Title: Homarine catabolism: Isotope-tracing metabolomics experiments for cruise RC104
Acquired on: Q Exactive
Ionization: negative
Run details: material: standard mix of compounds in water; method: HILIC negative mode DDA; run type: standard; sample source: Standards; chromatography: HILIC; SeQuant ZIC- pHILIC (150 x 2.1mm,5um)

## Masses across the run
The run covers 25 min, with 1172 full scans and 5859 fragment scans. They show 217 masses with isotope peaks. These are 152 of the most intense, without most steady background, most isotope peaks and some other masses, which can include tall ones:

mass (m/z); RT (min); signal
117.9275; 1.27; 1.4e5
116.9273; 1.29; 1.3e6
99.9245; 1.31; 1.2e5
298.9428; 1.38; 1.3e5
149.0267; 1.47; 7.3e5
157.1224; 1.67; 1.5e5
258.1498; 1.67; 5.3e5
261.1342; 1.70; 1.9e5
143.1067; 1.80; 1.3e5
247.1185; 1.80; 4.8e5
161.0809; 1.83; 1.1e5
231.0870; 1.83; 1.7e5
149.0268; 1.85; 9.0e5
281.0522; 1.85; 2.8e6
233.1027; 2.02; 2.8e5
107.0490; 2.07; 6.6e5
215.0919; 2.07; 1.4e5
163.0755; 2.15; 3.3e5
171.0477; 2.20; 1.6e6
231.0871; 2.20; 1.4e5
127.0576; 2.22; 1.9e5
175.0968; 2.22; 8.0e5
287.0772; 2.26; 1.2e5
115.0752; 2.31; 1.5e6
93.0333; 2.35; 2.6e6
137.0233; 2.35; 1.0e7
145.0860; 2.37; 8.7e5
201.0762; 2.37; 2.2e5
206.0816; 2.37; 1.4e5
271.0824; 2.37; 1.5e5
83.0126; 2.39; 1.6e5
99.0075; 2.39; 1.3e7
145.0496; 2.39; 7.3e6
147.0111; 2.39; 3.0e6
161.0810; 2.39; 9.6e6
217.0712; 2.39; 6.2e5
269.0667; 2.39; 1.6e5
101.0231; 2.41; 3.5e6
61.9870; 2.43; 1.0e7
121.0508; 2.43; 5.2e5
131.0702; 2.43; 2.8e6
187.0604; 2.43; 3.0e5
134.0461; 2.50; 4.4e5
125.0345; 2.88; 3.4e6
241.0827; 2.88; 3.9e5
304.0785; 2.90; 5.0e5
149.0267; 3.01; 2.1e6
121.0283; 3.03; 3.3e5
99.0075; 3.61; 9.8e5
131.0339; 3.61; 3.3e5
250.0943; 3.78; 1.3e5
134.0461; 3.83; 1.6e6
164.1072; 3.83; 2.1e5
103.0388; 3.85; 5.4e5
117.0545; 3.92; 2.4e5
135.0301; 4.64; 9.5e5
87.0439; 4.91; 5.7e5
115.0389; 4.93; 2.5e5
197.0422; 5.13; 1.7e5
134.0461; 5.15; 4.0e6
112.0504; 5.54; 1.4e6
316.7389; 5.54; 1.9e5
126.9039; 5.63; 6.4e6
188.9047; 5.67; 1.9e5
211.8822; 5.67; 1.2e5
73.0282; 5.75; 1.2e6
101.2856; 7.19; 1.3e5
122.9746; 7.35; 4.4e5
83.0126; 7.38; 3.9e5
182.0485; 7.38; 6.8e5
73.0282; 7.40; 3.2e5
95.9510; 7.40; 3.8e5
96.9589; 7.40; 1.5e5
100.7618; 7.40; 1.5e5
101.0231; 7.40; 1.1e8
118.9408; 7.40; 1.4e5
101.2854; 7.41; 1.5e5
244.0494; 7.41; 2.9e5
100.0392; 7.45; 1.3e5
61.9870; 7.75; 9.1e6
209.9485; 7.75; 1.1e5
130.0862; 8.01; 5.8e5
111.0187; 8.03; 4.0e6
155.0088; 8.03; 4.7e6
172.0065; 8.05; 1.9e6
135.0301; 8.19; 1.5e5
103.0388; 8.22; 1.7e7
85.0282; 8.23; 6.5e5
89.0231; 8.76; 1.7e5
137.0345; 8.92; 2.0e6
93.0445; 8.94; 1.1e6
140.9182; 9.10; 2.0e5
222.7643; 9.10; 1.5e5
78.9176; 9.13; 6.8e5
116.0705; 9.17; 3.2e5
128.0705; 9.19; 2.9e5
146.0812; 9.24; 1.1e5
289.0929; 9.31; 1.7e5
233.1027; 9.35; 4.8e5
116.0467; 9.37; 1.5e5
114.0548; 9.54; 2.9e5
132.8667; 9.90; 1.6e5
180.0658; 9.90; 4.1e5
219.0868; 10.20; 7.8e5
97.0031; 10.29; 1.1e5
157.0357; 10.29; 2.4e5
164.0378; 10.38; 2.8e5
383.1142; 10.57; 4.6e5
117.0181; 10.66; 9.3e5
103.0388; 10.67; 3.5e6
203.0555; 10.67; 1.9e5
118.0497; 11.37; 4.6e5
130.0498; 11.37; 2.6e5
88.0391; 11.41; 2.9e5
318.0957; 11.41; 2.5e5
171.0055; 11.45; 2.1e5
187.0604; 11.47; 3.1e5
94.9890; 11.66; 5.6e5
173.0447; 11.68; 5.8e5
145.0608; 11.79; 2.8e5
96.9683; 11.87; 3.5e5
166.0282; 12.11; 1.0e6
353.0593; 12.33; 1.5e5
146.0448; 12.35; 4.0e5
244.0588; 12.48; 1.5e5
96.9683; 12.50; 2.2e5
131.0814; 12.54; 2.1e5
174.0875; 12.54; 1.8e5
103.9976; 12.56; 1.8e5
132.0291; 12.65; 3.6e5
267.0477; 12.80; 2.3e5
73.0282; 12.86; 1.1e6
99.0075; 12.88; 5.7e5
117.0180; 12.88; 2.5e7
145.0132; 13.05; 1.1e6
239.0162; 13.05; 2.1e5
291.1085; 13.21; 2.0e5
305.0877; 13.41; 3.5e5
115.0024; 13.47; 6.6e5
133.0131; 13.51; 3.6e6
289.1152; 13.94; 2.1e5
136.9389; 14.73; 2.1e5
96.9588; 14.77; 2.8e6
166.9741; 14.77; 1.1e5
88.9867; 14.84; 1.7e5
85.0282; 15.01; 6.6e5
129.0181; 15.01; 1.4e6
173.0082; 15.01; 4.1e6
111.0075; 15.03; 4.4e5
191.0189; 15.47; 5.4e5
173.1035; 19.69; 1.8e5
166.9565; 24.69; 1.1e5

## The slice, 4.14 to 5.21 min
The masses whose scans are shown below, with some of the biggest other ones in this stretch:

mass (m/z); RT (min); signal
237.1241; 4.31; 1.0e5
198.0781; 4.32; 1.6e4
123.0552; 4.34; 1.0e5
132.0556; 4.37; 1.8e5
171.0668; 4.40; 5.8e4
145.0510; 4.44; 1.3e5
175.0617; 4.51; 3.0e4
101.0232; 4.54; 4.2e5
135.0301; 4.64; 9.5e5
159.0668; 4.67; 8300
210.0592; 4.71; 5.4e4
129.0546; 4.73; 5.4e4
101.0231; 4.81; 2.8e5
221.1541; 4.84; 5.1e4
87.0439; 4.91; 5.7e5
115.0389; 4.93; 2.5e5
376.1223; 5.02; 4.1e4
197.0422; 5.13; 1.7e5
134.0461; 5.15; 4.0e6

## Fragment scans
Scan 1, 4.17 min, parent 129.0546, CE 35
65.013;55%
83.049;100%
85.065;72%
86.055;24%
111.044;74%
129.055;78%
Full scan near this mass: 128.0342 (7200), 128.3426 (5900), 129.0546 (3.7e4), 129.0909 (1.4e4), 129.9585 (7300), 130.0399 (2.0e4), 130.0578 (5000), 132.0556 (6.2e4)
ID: Mass differences fit H2O to 111.044, CO2 to 85.065, CH2O2 to 83.049. Formula: undetermined. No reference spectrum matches.

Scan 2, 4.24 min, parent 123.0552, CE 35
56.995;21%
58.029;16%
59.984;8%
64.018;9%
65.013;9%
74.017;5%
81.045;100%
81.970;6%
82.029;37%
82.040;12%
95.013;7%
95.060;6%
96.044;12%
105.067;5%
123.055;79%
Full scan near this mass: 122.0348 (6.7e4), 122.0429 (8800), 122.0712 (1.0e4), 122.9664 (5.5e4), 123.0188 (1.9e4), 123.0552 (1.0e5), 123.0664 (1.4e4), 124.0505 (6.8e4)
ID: Mass differences fit HCN to 96.044, C2H2O to 81.045. Small ions: 95.060 C5H7N2-, 82.029 C4H4NO-, 81.045 C4H5N2-, 64.018 C4H2N-. Formula: undetermined. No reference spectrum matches.

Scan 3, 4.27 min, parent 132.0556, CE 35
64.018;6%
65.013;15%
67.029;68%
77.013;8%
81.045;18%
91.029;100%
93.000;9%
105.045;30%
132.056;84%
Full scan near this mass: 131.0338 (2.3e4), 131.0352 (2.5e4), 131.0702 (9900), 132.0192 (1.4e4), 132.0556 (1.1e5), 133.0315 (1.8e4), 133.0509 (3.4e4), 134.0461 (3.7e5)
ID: Tentative composition C7H6N3-. The call may need more than this one scan. Confidence 0.66.
Assigned peaks: 132.056 C7H6N3- precursor; 105.045 C6H5N2- (HCN lost); 91.029 C5H3N2- (C2H3N lost); 77.013 C4HN2- (C3H5N lost); 67.029 C3H3N2- (C4H3N lost); 65.013 C3HN2- (C4H5N lost); 64.018 C4H2N- (C3H4N2 lost)

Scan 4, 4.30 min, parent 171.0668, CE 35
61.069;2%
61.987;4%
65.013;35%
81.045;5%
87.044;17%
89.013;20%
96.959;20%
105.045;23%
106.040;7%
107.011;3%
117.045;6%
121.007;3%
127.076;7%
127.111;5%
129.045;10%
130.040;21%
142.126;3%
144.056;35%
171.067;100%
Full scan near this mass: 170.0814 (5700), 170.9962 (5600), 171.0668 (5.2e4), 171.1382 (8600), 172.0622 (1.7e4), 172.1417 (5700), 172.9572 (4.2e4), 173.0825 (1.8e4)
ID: Tentative composition C9H7N4-. The call may need more than this one scan. Confidence 0.81.
Assigned peaks: 171.067 C9H7N4- precursor; 144.056 C8H6N3- (HCN lost); 130.040 C7H4N3- (C2H3N lost); 129.045 C8H5N2- (CH2N2 lost); 117.045 C7H5N2- (C2H2N2 lost); 106.040 C5H4N3- (C4H3N lost); 105.045 C6H5N2- (C3H2N2 lost); 65.013 C3HN2-

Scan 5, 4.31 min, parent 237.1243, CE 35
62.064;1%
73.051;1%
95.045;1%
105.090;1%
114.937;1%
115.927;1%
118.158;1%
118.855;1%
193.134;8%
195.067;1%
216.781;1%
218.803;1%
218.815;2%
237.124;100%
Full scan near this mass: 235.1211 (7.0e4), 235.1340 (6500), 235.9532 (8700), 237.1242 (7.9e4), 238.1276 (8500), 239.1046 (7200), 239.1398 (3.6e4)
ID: Small ions: 105.090 C5H13O2-. Formula candidates: C12H17N2O3-, score 0.46; C10H22O4P-, score 0.08. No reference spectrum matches.

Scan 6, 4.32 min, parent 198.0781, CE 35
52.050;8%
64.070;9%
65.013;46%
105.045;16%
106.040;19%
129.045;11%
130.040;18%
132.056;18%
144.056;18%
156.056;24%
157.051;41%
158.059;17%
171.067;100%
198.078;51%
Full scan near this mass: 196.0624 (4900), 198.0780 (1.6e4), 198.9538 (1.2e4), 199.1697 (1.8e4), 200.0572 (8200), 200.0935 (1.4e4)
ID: Tentative composition C10H8N5-. Confidence 0.62.
Assigned peaks: 198.078 C10H8N5- precursor; 171.067 C9H7N4- (HCN lost); 158.059 C8H6N4-•; 157.051 C8H5N4- (C2H3N lost); 156.056 C9H6N3- (CH2N2 lost); 144.056 C8H6N3- (C2H2N2 lost); 132.056 C7H6N3- (C3H2N2 lost); 130.040 C7H4N3- (C3H4N2 lost); 129.045 C8H5N2- (C2H3N3 lost); 106.040 C5H4N3- (C5H4N2 lost); 105.045 C6H5N2- (C4H3N3 lost); 65.013 C3HN2-

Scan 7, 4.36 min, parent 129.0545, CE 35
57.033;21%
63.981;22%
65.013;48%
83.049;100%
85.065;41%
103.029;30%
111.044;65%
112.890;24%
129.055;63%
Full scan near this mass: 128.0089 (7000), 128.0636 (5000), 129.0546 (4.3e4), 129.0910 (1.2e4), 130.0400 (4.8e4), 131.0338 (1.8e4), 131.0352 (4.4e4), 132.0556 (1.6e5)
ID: Ion formula C6H9O3-; adduct and structure open. Confidence 0.91.
Assigned peaks: 129.055 C6H9O3- precursor; 111.044 C6H7O2- (H2O lost); 85.065 C5H9O- (CO2 lost); 83.049 C5H7O- (CH2O2 lost); 57.033 C3H5O- (C3H4O2 lost)

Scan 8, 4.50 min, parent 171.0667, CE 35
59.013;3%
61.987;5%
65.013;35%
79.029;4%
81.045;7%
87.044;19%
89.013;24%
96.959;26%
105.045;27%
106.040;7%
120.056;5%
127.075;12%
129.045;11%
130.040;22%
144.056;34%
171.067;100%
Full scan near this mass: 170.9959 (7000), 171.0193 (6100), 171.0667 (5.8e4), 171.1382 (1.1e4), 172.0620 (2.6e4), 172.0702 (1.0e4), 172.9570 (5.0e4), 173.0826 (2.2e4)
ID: Ion formula C9H7N4-; adduct and structure open. Possibly formed in the source. Confidence 0.97.
Assigned peaks: 171.067 C9H7N4- precursor; 144.056 C8H6N3- (HCN lost); 130.040 C7H4N3- (C2H3N lost); 129.045 C8H5N2- (CH2N2 lost); 106.040 C5H4N3- (C4H3N lost); 105.045 C6H5N2- (C3H2N2 lost); 79.029 C4H3N2- (C5H4N2 lost); 65.013 C3HN2-

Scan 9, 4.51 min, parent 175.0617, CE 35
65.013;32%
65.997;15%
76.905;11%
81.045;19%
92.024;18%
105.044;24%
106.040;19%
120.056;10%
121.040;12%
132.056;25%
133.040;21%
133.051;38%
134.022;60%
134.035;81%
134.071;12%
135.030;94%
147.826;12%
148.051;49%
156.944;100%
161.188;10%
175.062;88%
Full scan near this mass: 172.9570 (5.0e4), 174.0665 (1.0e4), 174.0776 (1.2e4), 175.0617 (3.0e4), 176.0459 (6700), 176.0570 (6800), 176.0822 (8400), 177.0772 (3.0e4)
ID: Tentative composition C8H7N4O-. A better scan would help confirm this. Confidence 0.84.
Assigned peaks: 175.062 C8H7N4O- precursor; 148.051 C7H6N3O- (HCN lost); 135.030 C5H3N4O- (C3H4 lost); 134.035 C6H4N3O- (C2H3N lost); 133.051 C6H5N4- (C2H2O lost); 133.040 C7H5N2O- (CH2N2 lost); 132.056 C7H6N3- (HNCO lost); 121.040 C6H5N2O- (C2H2N2 lost); 120.056 C6H6N3- (C2HNO lost); 106.040 C5H4N3- (C3H3NO lost); 105.044 C6H5N2- (C2H2N2O lost); 92.024 C4H2N3- (C4H5NO lost); 81.045 C4H5N2- (C4H2N2O lost); 65.997 C3NO-; 65.013 C3HN2-

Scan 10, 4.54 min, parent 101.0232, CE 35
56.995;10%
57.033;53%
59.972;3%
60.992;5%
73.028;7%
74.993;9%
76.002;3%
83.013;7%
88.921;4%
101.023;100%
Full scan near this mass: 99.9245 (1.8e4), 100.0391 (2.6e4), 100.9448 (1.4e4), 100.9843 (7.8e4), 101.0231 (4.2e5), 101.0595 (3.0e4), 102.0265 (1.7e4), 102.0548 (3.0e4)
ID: Ion formula C4H5O3-; adduct and structure open. Confidence 0.92.
Assigned peaks: 101.023 C4H5O3- precursor; 83.013 C4H3O2- (H2O lost); 73.028 C3H5O2- (CO lost); 60.992 CHO3- (C3H4 lost); 57.033 C3H5O- (CO2 lost)

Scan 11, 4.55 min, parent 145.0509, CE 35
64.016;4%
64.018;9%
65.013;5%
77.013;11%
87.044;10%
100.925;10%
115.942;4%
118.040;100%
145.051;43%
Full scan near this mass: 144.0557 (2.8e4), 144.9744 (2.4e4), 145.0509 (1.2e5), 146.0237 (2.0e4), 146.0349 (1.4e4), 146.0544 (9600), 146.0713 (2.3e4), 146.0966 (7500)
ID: Ion C7H5N4-, likely [M-H]- of C7H6N4; structure open. Confidence 0.96.
Assigned peaks: 145.051 C7H5N4- precursor; 118.040 C6H4N3- (HCN lost); 77.013 C4HN2- (C3H4N2 lost); 65.013 C3HN2- (C4H4N2 lost); 64.018 C4H2N- (C3H3N3 lost)

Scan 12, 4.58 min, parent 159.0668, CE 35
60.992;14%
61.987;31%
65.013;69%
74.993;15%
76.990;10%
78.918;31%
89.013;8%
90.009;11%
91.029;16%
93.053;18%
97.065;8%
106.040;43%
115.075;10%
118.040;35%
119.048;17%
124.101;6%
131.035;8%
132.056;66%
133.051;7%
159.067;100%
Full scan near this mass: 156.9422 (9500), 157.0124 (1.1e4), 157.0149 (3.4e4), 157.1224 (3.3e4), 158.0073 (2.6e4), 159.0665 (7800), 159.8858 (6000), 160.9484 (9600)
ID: Ion formula C8H7N4-; adduct and structure open. Confidence 0.91.
Assigned peaks: 159.067 C8H7N4- precursor; 133.051 C6H5N4- (C2H2 lost); 132.056 C7H6N3- (HCN lost); 119.048 C6H5N3-•; 118.040 C6H4N3- (C2H3N lost); 106.040 C5H4N3- (C3H3N lost); 91.029 C5H3N2- (C3H4N2 lost); 90.009 C4N3- (C4H7N lost); 65.013 C3HN2- (C5H6N2 lost)

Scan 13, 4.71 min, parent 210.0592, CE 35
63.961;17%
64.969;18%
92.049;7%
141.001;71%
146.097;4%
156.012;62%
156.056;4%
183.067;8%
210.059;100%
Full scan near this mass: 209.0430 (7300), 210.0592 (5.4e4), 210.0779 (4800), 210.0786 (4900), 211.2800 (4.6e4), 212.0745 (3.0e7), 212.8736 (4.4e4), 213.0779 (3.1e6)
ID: Tentative composition C10H12NO2S-. Confidence 0.64. Likely class: Benzene and substituted derivatives.
Assigned peaks: 210.059 C10H12NO2S- precursor; 156.012 C6H6NO2S- (C4H6 lost); 146.097 C10H12N- (O2S lost); 141.001 C6H5O2S- (C4H7N lost); 92.049 C6H6N-; 64.969 HO2S-
Candidates for C10H13NO2S [M-H]-, with the chance of each: N-but-3-enylbenzenesulfonamide, C=CCCNS(=O)(=O)c1ccccc1, p=0.51; not listed, p=0.49

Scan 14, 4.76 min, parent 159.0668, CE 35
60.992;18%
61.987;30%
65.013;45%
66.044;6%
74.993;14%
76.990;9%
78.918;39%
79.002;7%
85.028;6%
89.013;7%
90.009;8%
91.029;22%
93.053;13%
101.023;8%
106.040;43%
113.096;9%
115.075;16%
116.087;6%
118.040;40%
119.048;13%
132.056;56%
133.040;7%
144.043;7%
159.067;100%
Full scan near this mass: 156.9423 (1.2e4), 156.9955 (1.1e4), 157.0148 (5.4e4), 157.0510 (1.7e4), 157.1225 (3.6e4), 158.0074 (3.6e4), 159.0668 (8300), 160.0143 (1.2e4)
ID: Ion formula C8H7N4-; adduct and structure open. Confidence 0.91.
Assigned peaks: 159.067 C8H7N4- precursor; 144.043 C7H4N4-•; 132.056 C7H6N3- (HCN lost); 119.048 C6H5N3-•; 118.040 C6H4N3- (C2H3N lost); 106.040 C5H4N3- (C3H3N lost); 91.029 C5H3N2- (C3H4N2 lost); 90.009 C4N3- (C4H7N lost); 65.013 C3HN2- (C5H6N2 lost)

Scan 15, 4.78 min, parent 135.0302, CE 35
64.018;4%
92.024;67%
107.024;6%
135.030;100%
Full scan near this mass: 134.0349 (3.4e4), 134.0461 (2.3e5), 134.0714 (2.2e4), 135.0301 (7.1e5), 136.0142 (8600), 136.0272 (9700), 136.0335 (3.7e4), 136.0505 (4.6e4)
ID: [M-H]- of Allopurinol (C5H4N4O); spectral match. [nH]1cnc2[nH]ncc2c1=O. Class: Organoheterocyclic compounds / Pyrazolopyrimidines.
Assigned peaks: 135.030 C5H3N4O- precursor; 92.024 C4H2N3- (HNCO lost); 64.018 C4H2N- (CHN3O lost)

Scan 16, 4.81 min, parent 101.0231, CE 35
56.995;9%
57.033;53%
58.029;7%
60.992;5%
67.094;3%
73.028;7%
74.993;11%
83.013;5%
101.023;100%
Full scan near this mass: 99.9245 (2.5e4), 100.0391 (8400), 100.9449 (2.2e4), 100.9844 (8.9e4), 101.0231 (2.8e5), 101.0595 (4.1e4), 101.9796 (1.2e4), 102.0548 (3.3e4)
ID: Ion formula C4H5O3-; adduct and structure open. Confidence 0.92.
Assigned peaks: 101.023 C4H5O3- precursor; 83.013 C4H3O2- (H2O lost); 73.028 C3H5O2- (CO lost); 60.992 CHO3- (C3H4 lost); 57.033 C3H5O- (CO2 lost)

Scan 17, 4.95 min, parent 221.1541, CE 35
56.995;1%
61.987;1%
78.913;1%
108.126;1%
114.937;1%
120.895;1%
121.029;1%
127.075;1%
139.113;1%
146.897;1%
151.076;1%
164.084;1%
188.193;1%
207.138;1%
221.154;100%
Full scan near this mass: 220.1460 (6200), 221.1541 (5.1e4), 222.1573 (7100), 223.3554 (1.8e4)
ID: Ion formula C14H21O2-; adduct and structure open. Possibly formed in the source.

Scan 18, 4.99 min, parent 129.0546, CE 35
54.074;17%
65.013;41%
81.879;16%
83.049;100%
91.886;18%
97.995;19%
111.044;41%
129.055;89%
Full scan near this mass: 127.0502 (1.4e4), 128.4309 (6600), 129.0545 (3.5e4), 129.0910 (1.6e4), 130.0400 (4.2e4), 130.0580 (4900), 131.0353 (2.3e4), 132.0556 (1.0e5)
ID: Mass differences fit H2O to 111.044, CH2O2 to 83.049. Formula: undetermined. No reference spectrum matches.

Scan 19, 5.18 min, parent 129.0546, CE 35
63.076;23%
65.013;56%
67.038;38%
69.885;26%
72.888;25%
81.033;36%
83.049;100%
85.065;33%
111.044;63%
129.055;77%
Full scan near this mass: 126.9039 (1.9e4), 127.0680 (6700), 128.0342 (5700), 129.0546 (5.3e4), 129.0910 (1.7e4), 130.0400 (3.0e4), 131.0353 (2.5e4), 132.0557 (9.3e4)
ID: Ion formula C6H9O3-; adduct and structure open. Confidence 0.91.
Assigned peaks: 129.055 C6H9O3- precursor; 111.044 C6H7O2- (H2O lost); 85.065 C5H9O- (CO2 lost); 83.049 C5H7O- (CH2O2 lost); 81.033 C5H5O- (CH4O2 lost)

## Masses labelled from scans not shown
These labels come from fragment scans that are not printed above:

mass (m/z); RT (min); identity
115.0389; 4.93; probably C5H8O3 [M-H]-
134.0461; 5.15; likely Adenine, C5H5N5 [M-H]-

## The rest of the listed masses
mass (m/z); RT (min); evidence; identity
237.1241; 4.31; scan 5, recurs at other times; not assigned (perhaps background, or a peak's tail)
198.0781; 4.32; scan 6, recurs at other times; tentatively C10H8N5- (perhaps background, or a peak's tail)
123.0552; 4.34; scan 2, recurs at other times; not assigned (perhaps background, or a peak's tail)
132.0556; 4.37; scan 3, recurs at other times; tentatively C7H6N3- (perhaps background, or a peak's tail)
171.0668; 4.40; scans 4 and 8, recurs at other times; tentatively C9H7N4- (perhaps background, or a peak's tail)
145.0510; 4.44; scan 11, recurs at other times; probably C7H6N4 [M-H]- (perhaps background, or a peak's tail)
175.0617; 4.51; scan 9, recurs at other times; tentatively C8H7N4O- (perhaps background, or a peak's tail)
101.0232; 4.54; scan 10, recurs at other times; C4H5O3- (perhaps background, or a peak's tail)
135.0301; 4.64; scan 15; putatively Allopurinol, C5H4N4O [M-H]-
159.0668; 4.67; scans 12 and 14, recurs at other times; C8H7N4- (perhaps background, or a peak's tail)
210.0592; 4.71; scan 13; tentatively C10H12NO2S-
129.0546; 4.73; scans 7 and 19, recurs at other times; C6H9O3- (perhaps background, or a peak's tail)
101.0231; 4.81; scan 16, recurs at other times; C4H5O3- (perhaps background, or a peak's tail)
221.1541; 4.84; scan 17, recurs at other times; probably C14H21O2- (perhaps background, or a peak's tail)
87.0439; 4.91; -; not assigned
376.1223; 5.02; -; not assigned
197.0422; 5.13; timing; probably [M+NO3]- of the molecule that gives 134.0461 (likely Adenine)

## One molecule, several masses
- At 5.15 min, 2 masses probably come from one molecule, likely Adenine (C5H5N5): 134.0461 [M-H]- and 197.0422 [M+NO3]-.